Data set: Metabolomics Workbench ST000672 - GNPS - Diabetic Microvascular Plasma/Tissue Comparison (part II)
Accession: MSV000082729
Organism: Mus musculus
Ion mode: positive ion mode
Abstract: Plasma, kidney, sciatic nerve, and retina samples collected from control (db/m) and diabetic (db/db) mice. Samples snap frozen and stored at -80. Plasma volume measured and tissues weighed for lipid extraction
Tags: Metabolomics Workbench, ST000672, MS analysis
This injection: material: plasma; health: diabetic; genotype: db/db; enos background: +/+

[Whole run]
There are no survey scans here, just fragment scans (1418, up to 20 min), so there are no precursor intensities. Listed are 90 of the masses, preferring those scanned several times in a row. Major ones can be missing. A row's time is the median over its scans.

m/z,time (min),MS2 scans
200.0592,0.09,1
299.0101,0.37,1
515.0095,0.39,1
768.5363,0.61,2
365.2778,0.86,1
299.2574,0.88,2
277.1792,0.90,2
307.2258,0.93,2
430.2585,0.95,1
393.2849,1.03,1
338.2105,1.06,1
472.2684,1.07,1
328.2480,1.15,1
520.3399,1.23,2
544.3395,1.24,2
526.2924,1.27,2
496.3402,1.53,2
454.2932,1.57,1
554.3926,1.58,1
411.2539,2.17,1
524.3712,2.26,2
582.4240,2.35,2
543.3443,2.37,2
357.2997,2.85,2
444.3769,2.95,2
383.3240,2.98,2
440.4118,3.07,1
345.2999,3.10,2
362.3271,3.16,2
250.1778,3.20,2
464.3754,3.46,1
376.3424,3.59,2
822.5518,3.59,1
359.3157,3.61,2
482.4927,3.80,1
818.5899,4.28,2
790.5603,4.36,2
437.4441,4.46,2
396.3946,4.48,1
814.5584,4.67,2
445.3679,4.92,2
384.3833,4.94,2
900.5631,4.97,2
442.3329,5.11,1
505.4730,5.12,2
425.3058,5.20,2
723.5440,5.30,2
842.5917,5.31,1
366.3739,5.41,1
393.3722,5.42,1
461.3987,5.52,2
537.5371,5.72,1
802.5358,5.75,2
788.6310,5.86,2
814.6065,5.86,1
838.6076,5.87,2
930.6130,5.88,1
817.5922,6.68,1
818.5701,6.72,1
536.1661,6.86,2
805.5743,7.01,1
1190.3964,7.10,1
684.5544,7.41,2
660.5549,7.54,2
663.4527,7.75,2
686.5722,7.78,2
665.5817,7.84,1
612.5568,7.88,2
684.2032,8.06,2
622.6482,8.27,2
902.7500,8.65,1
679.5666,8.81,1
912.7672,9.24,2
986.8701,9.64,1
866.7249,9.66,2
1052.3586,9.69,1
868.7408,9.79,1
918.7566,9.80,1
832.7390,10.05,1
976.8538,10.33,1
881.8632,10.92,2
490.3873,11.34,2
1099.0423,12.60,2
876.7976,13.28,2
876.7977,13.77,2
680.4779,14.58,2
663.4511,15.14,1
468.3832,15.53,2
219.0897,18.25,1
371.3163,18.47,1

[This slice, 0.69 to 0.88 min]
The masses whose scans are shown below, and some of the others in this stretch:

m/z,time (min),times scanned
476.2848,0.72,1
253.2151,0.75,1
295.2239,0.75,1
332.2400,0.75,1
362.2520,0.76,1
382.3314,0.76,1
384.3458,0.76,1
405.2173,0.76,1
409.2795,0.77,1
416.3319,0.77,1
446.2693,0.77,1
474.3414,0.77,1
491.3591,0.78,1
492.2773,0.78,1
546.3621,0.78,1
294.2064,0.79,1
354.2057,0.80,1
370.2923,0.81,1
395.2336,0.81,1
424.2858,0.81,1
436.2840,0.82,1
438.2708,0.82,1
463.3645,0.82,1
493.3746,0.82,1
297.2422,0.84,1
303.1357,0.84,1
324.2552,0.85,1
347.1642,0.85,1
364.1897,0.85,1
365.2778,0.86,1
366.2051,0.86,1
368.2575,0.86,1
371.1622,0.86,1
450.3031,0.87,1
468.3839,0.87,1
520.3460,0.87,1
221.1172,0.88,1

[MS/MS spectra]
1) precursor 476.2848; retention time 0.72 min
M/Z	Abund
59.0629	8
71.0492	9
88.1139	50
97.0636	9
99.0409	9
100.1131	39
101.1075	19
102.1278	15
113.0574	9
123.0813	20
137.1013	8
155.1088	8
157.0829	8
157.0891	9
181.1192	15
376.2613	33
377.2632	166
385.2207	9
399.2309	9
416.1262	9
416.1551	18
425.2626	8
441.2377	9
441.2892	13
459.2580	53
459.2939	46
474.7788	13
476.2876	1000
Precursor loses NH3 to 459.2580. Small ions: 123.0813 C8H11O+, 102.1278 C6H16N+, 101.1075 C5H13N2+, 100.1131 C6H14N+.

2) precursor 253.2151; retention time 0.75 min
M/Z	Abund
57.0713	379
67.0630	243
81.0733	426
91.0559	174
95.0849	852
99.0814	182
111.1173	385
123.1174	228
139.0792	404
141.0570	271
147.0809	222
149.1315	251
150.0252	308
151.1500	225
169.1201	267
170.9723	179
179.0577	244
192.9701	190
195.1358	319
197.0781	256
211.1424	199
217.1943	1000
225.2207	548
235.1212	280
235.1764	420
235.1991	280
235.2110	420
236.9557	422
Precursor loses CO to 225.2207, 2 H2O to 217.1943. Small ions: 123.1174 C9H15+, 111.1173 C8H15+, 99.0814 C6H11O+.

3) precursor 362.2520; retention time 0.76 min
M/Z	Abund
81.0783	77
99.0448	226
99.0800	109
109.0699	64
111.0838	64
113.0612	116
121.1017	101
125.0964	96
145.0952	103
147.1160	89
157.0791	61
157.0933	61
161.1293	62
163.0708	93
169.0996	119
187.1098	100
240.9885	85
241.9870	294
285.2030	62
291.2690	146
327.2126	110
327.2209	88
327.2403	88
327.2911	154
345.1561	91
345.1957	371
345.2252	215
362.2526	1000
Precursor loses NH3 to 345.2252. Small ions: 121.1017 C9H13+, 99.0448 C5H7O2+.

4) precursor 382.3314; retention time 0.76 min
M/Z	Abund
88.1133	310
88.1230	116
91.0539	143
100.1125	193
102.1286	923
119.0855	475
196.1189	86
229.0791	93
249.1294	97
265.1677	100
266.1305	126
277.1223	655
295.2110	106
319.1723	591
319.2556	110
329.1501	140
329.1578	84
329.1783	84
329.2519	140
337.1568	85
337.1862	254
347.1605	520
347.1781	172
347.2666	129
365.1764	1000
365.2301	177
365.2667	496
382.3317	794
Best ion formula, uncertain: C23H44NO3+.

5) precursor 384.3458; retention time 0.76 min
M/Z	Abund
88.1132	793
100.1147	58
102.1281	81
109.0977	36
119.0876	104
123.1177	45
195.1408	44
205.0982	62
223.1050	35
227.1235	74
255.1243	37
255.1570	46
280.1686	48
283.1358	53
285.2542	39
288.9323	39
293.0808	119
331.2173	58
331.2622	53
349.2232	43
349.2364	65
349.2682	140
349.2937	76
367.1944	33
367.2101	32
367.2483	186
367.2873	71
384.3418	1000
Small ions: 123.1177 C9H15+, 102.1281 C6H16N+, 88.1132 C5H14N+. Ranked ion formulas (unconfirmed): C23H46NO3+ 0.10.

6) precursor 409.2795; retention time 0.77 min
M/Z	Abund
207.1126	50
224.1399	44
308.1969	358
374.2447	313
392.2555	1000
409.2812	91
Best ion formula, uncertain: C21H37N4O4+. Confidence 0.89.
Chance of each structure for C21H33N3O4 [M+NH4]+: 0.17 CC(C)(C)C(=O)Nc1cc(NC(=O)C(C)(C)C)c(O)c(NC(=O)C(C)(C)C)c1 (in silico); 0.83 other
Assigned peaks: 409.2812 C21H37N4O4+ (precursor); 392.2555 C21H34N3O4+; 374.2447 C21H32N3O3+; 308.1969 C16H26N3O3+; 224.1399 C11H18N3O2+; 207.1126 C11H15N2O2+

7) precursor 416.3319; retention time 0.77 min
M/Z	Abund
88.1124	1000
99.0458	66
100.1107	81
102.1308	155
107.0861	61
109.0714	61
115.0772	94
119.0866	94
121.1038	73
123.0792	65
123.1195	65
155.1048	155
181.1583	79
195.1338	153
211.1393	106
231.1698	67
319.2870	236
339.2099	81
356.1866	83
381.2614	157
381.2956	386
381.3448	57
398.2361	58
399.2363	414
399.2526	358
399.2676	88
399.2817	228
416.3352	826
Precursor loses H2O + NH3 to 381.2956. Small ions: 119.0866 C9H11+, 107.0861 C8H11+, 88.1124 C5H14N+.

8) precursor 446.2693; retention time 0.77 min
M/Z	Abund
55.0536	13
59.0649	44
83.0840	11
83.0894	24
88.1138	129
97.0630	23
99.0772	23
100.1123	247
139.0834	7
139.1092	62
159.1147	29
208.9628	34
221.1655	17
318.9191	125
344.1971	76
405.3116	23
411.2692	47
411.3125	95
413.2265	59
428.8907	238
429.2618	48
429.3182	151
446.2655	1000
Small ions: 100.1123 C6H14N+, 55.0536 C4H7+.

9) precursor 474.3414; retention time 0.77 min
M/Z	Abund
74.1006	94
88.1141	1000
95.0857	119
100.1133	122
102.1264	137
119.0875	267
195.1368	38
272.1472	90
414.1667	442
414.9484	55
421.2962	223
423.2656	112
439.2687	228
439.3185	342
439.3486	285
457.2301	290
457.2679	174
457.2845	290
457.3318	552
Small ions: 100.1133 C6H14N+, 95.0857 C7H11+.

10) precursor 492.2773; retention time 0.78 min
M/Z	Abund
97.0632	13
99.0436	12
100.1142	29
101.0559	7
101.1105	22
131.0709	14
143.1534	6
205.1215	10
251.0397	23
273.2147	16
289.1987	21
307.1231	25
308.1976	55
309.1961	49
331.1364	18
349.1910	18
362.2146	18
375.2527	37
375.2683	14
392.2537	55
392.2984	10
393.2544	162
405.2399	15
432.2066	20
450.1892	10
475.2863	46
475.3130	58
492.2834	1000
Precursor loses C8H13NO5 to 289.1987. Small ions: 131.0709 C6H11O3+.

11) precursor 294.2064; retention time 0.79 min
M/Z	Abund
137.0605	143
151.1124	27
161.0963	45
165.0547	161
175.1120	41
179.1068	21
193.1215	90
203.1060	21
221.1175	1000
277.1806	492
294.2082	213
Composition C17H28NO3+; not identified further. Confidence 1.00.
Assigned peaks: 294.2082 C17H28NO3+ (precursor); 277.1806 C17H25O3+; 221.1175 C13H17O3+; 175.1120 C12H15O+; 165.0547 C9H9O3+; 161.0963 C11H13O+; 137.0605 C8H9O2+

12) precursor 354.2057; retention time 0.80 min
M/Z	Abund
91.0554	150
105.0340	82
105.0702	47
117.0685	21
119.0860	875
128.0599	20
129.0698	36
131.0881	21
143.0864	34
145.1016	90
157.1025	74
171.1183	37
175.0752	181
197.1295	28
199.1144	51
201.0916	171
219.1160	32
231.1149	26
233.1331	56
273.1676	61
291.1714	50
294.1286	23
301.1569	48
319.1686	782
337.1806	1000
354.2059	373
Composition C22H28NO3+; not identified further. Confidence 0.99.
Assigned peaks: 354.2059 C22H28NO3+ (precursor); 337.1806 C22H25O3+; 319.1686 C22H23O2+; 233.1331 C18H17+; 201.0916 C13H13O2+; 175.0752 C11H11O2+; 157.1025 C12H13+; 145.1016 C11H13+; 119.0860 C9H11+; 105.0702 C8H9+; 105.0340 C7H5O+; 91.0554 C7H7+

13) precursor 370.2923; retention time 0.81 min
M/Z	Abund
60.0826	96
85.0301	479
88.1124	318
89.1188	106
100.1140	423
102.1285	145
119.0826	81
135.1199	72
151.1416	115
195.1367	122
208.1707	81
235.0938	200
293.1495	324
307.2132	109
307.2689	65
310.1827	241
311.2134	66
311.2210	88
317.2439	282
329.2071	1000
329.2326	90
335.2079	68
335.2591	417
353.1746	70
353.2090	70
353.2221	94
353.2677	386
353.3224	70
Precursor loses NH3 to 353.2677. Small ions: 102.1285 C6H16N+, 88.1124 C5H14N+.

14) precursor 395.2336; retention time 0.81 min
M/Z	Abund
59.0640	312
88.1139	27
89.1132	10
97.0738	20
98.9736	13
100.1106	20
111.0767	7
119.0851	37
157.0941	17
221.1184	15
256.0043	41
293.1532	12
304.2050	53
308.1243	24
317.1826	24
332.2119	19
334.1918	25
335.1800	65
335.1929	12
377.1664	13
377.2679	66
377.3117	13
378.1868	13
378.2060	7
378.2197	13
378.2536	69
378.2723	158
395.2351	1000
Composition C24H31N2O3+; not identified further. Another ion of the same compound would help confirm this.

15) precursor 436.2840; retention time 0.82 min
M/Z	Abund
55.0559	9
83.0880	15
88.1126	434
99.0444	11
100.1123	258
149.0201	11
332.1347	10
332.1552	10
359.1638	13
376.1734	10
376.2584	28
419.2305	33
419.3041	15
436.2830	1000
Small ions: 100.1123 C6H14N+, 88.1126 C5H14N+. Ranked ion formulas (unconfirmed): C28H38NO3+ 0.46.

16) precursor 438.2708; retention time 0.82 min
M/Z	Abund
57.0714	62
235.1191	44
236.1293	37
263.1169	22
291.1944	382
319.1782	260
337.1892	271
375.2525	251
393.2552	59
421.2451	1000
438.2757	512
Precursor loses NH3 to 421.2451.

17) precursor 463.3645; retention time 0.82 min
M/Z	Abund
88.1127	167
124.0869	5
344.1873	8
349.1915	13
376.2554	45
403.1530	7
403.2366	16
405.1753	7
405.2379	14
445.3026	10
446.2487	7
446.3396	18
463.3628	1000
Precursor loses NH3 to 446.3396. Ranked ion formulas (unconfirmed): C26H47N4O3+ 0.85. The first would be C26H46N4O3 as [M+H]+. Assuming C26H47N4O3+: peaks explained: 446.3396 C26H44N3O3+, 88.1127 C5H14N+.

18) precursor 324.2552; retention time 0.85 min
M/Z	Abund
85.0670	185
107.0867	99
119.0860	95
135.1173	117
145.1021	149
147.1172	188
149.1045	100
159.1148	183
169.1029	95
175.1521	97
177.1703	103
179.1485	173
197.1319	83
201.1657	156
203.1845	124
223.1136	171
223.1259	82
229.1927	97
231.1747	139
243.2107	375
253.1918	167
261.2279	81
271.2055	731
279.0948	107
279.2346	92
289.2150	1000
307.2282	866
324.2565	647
Composition C19H34NO3+; not identified further. Confidence 0.93.
Chance of each structure for C19H30O3 [M+NH4]+: 0.11 Oxandrolone, CC12COC(=O)CC1CCC1C2CCC2(C)C1CCC2(C)O; 0.89 other
Assigned peaks: 324.2565 C19H34NO3+ (precursor); 307.2282 C19H31O3+; 271.2055 C19H27O+; 243.2107 C18H27+; 231.1747 C16H23O+; 147.1172 C11H15+; 145.1021 C11H13+; 135.1173 C10H15+; 119.0860 C9H11+; 107.0867 C8H11+

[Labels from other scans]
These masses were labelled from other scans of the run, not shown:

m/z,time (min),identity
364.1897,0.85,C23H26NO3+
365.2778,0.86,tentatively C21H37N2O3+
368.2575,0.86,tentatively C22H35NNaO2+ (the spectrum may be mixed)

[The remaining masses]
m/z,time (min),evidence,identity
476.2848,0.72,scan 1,unlabelled
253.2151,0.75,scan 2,unlabelled
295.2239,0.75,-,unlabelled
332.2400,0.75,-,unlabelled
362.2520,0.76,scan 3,unlabelled
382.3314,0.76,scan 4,tentatively C23H44NO3+
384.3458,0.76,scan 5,unlabelled
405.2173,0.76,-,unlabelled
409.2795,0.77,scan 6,tentatively C21H37N4O4+
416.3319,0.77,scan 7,unlabelled
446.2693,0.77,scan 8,unlabelled
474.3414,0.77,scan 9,unlabelled
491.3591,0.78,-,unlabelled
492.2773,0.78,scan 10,unlabelled
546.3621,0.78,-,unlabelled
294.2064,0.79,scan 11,C17H28NO3+
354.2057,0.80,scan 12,C22H28NO3+
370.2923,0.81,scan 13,unlabelled
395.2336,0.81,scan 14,probably C24H31N2O3+
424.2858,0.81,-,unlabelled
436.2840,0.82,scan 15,unlabelled
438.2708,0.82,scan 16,unlabelled
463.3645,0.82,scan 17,unlabelled
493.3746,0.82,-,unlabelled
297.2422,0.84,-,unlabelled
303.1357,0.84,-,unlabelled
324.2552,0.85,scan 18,C19H34NO3+
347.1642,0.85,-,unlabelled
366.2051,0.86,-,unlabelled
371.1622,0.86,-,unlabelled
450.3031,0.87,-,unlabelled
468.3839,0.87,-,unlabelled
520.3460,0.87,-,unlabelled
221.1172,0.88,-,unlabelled